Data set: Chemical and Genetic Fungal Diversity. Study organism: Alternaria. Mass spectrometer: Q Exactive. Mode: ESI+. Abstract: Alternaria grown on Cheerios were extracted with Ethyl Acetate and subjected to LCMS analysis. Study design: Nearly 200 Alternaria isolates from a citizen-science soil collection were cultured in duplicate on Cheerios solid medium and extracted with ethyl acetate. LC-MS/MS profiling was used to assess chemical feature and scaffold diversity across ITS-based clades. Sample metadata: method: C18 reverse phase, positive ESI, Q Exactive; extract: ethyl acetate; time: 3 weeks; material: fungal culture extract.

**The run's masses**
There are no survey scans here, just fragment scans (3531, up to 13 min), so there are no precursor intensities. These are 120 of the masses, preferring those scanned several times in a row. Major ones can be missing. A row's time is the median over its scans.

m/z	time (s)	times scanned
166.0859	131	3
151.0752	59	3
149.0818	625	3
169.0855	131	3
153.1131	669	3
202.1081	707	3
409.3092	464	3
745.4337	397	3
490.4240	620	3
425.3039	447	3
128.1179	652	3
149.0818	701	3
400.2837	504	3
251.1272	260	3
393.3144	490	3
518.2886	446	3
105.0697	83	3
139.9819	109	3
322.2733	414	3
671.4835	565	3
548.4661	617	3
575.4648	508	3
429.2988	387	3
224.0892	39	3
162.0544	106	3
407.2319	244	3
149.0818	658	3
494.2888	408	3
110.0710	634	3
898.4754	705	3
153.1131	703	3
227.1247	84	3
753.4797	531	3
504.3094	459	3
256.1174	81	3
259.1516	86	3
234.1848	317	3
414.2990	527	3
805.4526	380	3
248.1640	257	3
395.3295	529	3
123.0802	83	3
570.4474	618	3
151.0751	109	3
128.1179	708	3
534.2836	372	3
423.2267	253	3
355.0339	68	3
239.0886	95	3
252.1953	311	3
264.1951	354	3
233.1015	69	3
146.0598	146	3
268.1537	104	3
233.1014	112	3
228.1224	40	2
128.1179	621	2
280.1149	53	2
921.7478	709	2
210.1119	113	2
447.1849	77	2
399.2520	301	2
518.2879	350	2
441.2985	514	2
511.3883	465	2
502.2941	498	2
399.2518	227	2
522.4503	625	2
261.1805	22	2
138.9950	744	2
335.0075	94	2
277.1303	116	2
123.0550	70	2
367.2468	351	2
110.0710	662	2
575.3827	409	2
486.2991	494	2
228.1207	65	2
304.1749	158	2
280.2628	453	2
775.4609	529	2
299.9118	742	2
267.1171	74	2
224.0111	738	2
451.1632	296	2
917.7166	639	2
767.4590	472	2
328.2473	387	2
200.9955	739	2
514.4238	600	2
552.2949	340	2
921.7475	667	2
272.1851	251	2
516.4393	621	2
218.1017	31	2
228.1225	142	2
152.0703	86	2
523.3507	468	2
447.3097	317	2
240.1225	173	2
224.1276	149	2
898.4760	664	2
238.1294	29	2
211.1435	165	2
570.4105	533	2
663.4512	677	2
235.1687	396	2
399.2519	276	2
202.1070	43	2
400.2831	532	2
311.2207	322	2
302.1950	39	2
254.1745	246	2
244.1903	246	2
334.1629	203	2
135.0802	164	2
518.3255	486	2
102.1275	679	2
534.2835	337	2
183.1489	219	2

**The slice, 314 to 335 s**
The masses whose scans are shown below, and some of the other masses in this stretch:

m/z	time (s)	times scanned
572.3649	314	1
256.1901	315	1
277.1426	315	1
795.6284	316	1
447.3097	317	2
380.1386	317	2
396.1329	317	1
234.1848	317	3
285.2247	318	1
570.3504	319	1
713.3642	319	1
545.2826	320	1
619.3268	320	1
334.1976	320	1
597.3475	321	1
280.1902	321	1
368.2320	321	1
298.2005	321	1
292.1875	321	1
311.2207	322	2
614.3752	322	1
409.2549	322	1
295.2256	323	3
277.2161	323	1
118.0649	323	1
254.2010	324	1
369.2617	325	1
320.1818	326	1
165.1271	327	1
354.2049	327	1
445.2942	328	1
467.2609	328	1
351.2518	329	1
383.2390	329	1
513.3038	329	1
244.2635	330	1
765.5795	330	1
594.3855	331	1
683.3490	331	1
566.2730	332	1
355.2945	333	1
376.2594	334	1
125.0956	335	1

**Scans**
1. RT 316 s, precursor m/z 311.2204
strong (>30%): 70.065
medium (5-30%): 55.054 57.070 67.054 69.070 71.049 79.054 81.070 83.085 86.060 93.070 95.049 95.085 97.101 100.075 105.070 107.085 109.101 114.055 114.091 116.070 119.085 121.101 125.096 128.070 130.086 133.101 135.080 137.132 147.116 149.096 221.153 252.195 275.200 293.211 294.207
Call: Mass differences fit 2 H2O to 275.200. Small ions: 149.096 C10H13O+, 147.116 C11H15+, 137.132 C10H17+, 135.080 C9H11O+, 133.101 C10H13+, 125.096 C8H13O+, 121.101 C9H13+, 119.085 C9H11+, 109.101 C8H13+, 107.085 C8H11+, 105.070 C8H9+, 100.075 C5H10NO+, 97.101 C7H13+, 95.085 C7H11+, 95.049 C6H7O+, 93.070 C7H9+, 86.060 C4H8NO+, 83.085 C6H11+, 81.070 C6H9+, 79.054 C6H7+, 71.049 C4H7O+, 70.065 C4H8N+, 69.070 C5H9+, 67.054 C5H7+, 57.070 C4H9+, 55.054 C4H7+. Possible markers: 70.065 (proline immonium). No confident formula. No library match.

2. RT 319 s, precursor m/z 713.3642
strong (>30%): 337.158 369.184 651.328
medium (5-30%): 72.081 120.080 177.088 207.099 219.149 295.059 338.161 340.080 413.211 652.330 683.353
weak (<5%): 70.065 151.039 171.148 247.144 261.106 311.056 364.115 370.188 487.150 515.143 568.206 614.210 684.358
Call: Mass differences fit CH2O to 683.353. Small ions: 120.080 C8H10N+, 72.081 C4H10N+. No confident formula. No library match.

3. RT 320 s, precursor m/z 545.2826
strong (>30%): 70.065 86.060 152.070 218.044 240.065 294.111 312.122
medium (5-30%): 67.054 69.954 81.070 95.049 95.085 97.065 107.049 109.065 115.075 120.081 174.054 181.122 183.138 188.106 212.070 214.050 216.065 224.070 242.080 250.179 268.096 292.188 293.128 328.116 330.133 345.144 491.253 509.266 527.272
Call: Mass differences fit H2O to 527.272. Small ions: 152.070 C8H10NO2+, 120.081 C8H10N+, 115.075 C6H11O2+, 109.065 C7H9O+, 107.049 C7H7O+, 97.065 C6H9O+, 95.085 C7H11+, 95.049 C6H7O+, 86.060 C4H8NO+, 81.070 C6H9+, 70.065 C4H8N+, 67.054 C5H7+. Possible markers: 120.081 (phenylalanine immonium), 70.065 (proline immonium). No confident formula. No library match.

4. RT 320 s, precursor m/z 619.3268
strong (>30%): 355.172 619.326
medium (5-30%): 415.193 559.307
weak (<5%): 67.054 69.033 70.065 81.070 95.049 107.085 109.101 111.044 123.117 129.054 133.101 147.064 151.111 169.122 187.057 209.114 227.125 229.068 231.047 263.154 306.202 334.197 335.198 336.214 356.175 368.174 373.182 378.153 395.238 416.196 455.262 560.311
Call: Mass differences fit C2H4O2 to 559.307. Small ions: 151.111 C10H15O+, 133.101 C10H13+, 123.117 C9H15+, 109.101 C8H13+, 81.070 C6H9+, 69.033 C4H5O+. No confident formula. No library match.

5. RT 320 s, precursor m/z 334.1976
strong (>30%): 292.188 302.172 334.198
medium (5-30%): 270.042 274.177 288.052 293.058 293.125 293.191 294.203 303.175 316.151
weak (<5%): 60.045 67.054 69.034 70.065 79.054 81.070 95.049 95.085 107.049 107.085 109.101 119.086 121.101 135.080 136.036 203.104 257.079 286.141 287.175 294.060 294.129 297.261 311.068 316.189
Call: C17H29NNaO4+; most likely C17H29NO4 as [M+Na]+. No structure assigned.
Peak assignments: 70.065 = C4H8N+ | 81.070 = C6H9+ | 107.049 = C7H7O+ | 136.036 = C5H7NNaO2+ | 274.177 = C15H25NNaO2+ (loss of C2H4O2) | 292.188 = C15H27NNaO3+ (loss of C2H2O) | 302.172 = C16H25NNaO3+ (loss of CH4O) | 334.198 = C17H29NNaO4+ (precursor)

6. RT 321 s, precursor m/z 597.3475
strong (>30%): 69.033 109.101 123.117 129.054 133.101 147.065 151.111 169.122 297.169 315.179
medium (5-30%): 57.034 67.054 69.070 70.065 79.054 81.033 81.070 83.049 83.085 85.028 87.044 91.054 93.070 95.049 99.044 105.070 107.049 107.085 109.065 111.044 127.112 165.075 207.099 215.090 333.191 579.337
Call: Ranked ion formulas (unconfirmed): C29H49N4O9+, score 0.81. The first would be C29H48N4O9 as [M+H]+. If C29H49N4O9+: peaks explained: 579.337 C29H47N4O8+, 333.191 C17H25N4O3+, 315.179 C16H27O6+, 297.169 C16H25O5+, 215.090 C10H15O5+, 169.122 C10H17O2+, 165.075 C6H13O5+, 151.111 C10H15O+, 147.065 C6H11O4+, 133.101 C10H13+, 129.054 C6H9O3+, 127.112 C8H15O+, 123.117 C9H15+, 111.044 C6H7O2+, 109.101 C8H13+, 109.065 C7H9O+, 107.085 C8H11+, 107.049 C7H7O+, 105.070 C8H9+, 99.044 C5H7O2+, 95.049 C6H7O+, 93.070 C7H9+, 91.054 C7H7+, 87.044 C4H7O2+, 85.028 C4H5O2+, 83.085 C6H11+, 83.049 C5H7O+, 81.070 C6H9+, 81.033 C5H5O+, 79.054 C6H7+, 70.065 C4H8N+, 69.070 C5H9+, 69.033 C4H5O+, 67.054 C5H7+, 57.034 C3H5O+. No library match.

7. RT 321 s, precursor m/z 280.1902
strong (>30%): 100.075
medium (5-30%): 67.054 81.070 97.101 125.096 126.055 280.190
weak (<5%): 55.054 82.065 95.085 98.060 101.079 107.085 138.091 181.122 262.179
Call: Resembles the [M+H]+ spectrum of 1-[2-(hydroxymethyl)pyrrolidin-1-yl]-2-methyldec-8-ene-1,3-dione (CC=CCCCCC(=O)C(C)C(=O)N1CCCC1CO, m/z 282.2064); the precursor differs by -H2. That gives C16H25NO3 ([M+H]+). The formula is firmer than the structure.
Peak assignments: 55.054 = C4H7+ | 67.054 = C5H7+ | 81.070 = C6H9+ | 82.065 = C5H8N+ | 95.085 = C7H11+ | 97.101 = C7H13+ | 98.060 = C5H8NO+ | 100.075 = C5H10NO+ | 107.085 = C8H11+ | 125.096 = C8H13O+ | 126.055 = C6H8NO2+ | 138.091 = C8H12NO+ | 181.122 = C11H17O2+ (loss of C5H9NO) | 262.179 = C16H24NO2+ (loss of H2O) | 280.190 = C16H26NO3+ (precursor)

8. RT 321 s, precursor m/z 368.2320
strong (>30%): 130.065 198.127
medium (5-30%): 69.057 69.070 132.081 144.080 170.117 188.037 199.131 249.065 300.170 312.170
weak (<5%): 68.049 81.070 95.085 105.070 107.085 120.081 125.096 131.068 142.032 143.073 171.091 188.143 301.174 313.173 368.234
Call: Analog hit: Tryprostatin B | CC(C)=CCc1[nH]c2ccccc2c1CC1NC(=O)C2CCCN2C1=O | [M+H]+ | delta +16.0313 | +CH4. That gives C22H29N3O2 ([M+H]+). The scaffold is a hypothesis.
Peak assignments: 69.070 = C5H9+ | 130.065 = C9H8N+ | 171.091 = C11H11N2+ | 198.127 = C14H16N+ | 300.170 = C17H22N3O2+ (loss of C5H8) | 312.170 = C18H22N3O2+ (loss of C4H8) | 368.234 = C22H30N3O2+ (precursor)

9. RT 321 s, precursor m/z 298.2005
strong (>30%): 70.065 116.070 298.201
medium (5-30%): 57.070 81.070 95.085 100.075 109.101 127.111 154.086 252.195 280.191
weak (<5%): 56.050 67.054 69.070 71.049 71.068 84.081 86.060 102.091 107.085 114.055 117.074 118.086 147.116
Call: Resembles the [M+H]+ spectrum of 3-hydroxytridecanoyl proline (CCCCCCCCCCC(O)CC(=O)N1CCCC1C(=O)O, m/z 328.2482); the precursor differs by -C2H6. So [M+H]+ of C16H27NO4. The scaffold is a hypothesis.
Peak assignments: 57.070 = C4H9+ | 67.054 = C5H7+ | 69.070 = C5H9+ | 70.065 = C4H8N+ | 81.070 = C6H9+ | 86.060 = C4H8NO+ | 95.085 = C7H11+ | 107.085 = C8H11+ | 109.101 = C8H13+ | 114.055 = C5H8NO2+ | 116.070 = C5H10NO2+ | 147.116 = C11H15+ | 252.195 = C15H26NO2+ (loss of CH2O2) | 280.191 = C16H26NO3+ (loss of H2O) | 298.201 = C16H28NO4+ (precursor)

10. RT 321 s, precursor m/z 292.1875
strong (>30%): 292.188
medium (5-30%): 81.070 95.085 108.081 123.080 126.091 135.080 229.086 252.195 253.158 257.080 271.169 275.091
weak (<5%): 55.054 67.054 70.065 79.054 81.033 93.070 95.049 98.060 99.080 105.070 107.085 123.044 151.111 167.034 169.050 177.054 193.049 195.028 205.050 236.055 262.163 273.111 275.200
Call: Composition C15H27NNaO3+; not identified further. This ion alone may not settle the call.

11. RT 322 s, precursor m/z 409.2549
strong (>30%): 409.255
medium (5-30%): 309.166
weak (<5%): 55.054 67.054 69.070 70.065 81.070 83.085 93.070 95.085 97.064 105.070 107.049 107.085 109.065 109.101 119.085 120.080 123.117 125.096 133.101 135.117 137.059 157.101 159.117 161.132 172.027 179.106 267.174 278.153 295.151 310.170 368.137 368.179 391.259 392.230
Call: Small ions: 161.132 C12H17+, 159.117 C12H15+, 157.101 C12H13+, 137.059 C8H9O2+, 135.117 C10H15+, 133.101 C10H13+, 125.096 C8H13O+, 123.117 C9H15+, 120.080 C8H10N+, 119.085 C9H11+, 109.101 C8H13+, 109.065 C7H9O+, 107.085 C8H11+, 107.049 C7H7O+, 105.070 C8H9+, 97.064 C6H9O+, 95.085 C7H11+, 93.070 C7H9+, 83.085 C6H11+, 81.070 C6H9+, 70.065 C4H8N+, 69.070 C5H9+, 67.054 C5H7+, 55.054 C4H7+. Possible markers: 70.065 (proline immonium). No confident formula. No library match.

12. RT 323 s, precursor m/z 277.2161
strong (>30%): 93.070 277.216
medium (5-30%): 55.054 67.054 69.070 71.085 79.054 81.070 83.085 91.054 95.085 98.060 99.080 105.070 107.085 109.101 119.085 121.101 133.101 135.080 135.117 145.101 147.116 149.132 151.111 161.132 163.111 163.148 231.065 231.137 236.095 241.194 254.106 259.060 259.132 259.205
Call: Composition C18H29O2+; not identified further.
Peak assignments: 55.054 = C4H7+ | 67.054 = C5H7+ | 69.070 = C5H9+ | 71.085 = C5H11+ | 79.054 = C6H7+ | 81.070 = C6H9+ | 83.085 = C6H11+ | 91.054 = C7H7+ | 93.070 = C7H9+ | 95.085 = C7H11+ | 99.080 = C6H11O+ | 105.070 = C8H9+ | 107.085 = C8H11+ | 109.101 = C8H13+ | 119.085 = C9H11+ | 121.101 = C9H13+ | 133.101 = C10H13+ | 135.080 = C9H11O+ | 135.117 = C10H15+ | 145.101 = C11H13+ | 147.116 = C11H15+ | 149.132 = C11H17+ | 151.111 = C10H15O+ | 161.132 = C12H17+ | 163.111 = C11H15O+ | 163.148 = C12H19+ | 241.194 = C18H25+ (loss of 2 H2O) | 259.205 = C18H27O+ (loss of H2O) | 277.216 = C18H29O2+ (precursor)

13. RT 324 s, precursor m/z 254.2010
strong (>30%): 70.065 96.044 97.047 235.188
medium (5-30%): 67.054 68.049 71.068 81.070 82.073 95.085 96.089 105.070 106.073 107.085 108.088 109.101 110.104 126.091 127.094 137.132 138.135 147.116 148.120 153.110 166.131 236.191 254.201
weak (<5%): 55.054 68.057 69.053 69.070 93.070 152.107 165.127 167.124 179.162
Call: No confident formula. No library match.

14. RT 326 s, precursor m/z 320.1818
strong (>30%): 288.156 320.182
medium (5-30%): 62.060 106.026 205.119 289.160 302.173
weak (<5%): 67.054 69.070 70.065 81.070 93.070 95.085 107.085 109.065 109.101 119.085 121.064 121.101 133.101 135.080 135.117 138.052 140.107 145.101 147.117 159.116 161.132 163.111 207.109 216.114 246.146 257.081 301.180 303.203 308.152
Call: Mass differences fit CH4O to 288.156. Small ions: 163.111 C11H15O+, 107.085 C8H11+, 95.085 C7H11+, 81.070 C6H9+, 70.065 C4H8N+, 62.060 C2H8NO+. No confident formula. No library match.

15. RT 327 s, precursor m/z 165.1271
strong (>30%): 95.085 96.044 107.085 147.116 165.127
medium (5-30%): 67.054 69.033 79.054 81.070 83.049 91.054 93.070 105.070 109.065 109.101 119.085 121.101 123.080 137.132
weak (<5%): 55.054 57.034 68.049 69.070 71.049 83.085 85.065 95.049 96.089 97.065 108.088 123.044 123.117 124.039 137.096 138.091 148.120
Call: Composition C11H17O+; not identified further. Class: Organooxygen compounds.
Peak assignments: 55.054 = C4H7+ | 57.034 = C3H5O+ | 67.054 = C5H7+ (loss of C6H10O) | 69.033 = C4H5O+ (loss of C7H12) | 69.070 = C5H9+ (loss of C6H8O) | 71.049 = C4H7O+ (loss of C7H10) | 79.054 = C6H7+ (loss of C5H10O) | 81.070 = C6H9+ (loss of C5H8O) | 83.049 = C5H7O+ (loss of C6H10) | 83.085 = C6H11+ (loss of C5H6O) | 85.065 = C5H9O+ (loss of C6H8) | 91.054 = C7H7+ (loss of C4H10O) | 93.070 = C7H9+ (loss of C4H8O) | 95.049 = C6H7O+ (loss of C5H10) | 95.085 = C7H11+ (loss of C4H6O) | 97.065 = C6H9O+ (loss of C5H8) | 105.070 = C8H9+ (loss of C3H8O) | 107.085 = C8H11+ (loss of C3H6O) | 109.065 = C7H9O+ (loss of C4H8) | 109.101 = C8H13+ (loss of C3H4O) | 119.085 = C9H11+ (loss of C2H6O) | 121.101 = C9H13+ (loss of C2H4O) | 123.080 = C8H11O+ (loss of C3H6) | 123.117 = C9H15+ (loss of C2H2O) | 137.096 = C9H13O+ (loss of C2H4) | 137.132 = C10H17+ (loss of CO) | 147.116 = C11H15+ (loss of H2O) | 165.127 = C11H17O+ (precursor)

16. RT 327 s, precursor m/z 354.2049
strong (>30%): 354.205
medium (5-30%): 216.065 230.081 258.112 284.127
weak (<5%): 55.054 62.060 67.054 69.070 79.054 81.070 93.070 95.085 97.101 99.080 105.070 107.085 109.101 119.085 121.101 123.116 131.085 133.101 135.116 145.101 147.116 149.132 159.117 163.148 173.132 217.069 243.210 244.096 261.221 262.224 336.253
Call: Composition C22H28NO3+; not identified further.
Peak assignments: 55.054 = C4H7+ | 62.060 = C2H8NO+ | 67.054 = C5H7+ | 69.070 = C5H9+ | 79.054 = C6H7+ | 81.070 = C6H9+ | 93.070 = C7H9+ | 95.085 = C7H11+ | 97.101 = C7H13+ | 107.085 = C8H11+ | 109.101 = C8H13+ | 121.101 = C9H13+ | 123.116 = C9H15+ | 135.116 = C10H15+ | 149.132 = C11H17+ | 163.148 = C12H19+ | 173.132 = C13H17+ | 216.065 = C12H10NO3+ | 230.081 = C13H12NO3+ | 244.096 = C14H14NO3+ | 258.112 = C15H16NO3+ (loss of C7H12) | 284.127 = C17H18NO3+ (loss of C5H10) | 354.205 = C22H28NO3+ (precursor)

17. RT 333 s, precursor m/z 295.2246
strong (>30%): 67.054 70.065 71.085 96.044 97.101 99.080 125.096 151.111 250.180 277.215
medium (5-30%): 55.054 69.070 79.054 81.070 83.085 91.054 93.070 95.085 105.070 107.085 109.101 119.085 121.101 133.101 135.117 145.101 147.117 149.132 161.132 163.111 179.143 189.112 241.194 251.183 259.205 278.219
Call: Small ions: 163.111 C11H15O+, 161.132 C12H17+, 151.111 C10H15O+, 149.132 C11H17+, 147.117 C11H15+, 135.117 C10H15+, 133.101 C10H13+, 125.096 C8H13O+, 121.101 C9H13+, 119.085 C9H11+, 109.101 C8H13+, 107.085 C8H11+, 105.070 C8H9+, 99.080 C6H11O+, 97.101 C7H13+, 95.085 C7H11+, 93.070 C7H9+, 91.054 C7H7+, 83.085 C6H11+, 81.070 C6H9+, 79.054 C6H7+, 71.085 C5H11+, 70.065 C4H8N+, 69.070 C5H9+, 67.054 C5H7+, 55.054 C4H7+. Possible markers: 70.065 (proline immonium). No confident formula. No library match.

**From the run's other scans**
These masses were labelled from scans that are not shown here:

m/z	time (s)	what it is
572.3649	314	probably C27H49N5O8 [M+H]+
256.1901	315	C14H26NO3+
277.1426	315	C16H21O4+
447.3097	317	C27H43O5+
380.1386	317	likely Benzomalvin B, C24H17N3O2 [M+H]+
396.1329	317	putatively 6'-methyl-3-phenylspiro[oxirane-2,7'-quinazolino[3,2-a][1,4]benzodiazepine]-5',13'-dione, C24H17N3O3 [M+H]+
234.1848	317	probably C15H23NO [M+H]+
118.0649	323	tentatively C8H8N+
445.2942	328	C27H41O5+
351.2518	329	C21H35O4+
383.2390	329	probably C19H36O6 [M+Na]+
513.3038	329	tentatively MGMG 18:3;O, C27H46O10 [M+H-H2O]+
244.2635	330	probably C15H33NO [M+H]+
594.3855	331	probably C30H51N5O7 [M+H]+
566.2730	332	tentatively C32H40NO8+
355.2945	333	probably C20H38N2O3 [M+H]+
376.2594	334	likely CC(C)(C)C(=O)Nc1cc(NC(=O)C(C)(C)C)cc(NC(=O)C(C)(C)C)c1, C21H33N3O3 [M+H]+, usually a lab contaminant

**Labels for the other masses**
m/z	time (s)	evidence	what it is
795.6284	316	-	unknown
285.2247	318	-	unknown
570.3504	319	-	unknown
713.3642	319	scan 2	unknown
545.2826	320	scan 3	unknown
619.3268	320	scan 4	unknown
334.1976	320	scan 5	probably C17H29NO4 [M+Na]+
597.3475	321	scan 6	unknown
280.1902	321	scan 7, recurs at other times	probably C16H25NO3 [M+H]+ (perhaps background, or a peak's tail)
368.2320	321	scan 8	probably C22H29N3O2 [M+H]+
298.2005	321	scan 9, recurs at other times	probably C16H27NO4 [M+H]+ (perhaps background, or a peak's tail)
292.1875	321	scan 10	probably C15H27NNaO3+
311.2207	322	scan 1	unknown
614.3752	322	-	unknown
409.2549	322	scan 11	unknown
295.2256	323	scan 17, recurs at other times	unknown (perhaps background, or a peak's tail)
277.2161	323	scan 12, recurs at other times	C18H29O2+ (perhaps background, or a peak's tail)
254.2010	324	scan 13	unknown
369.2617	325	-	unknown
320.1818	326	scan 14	unknown
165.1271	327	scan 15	C11H17O+
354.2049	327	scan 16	C22H28NO3+
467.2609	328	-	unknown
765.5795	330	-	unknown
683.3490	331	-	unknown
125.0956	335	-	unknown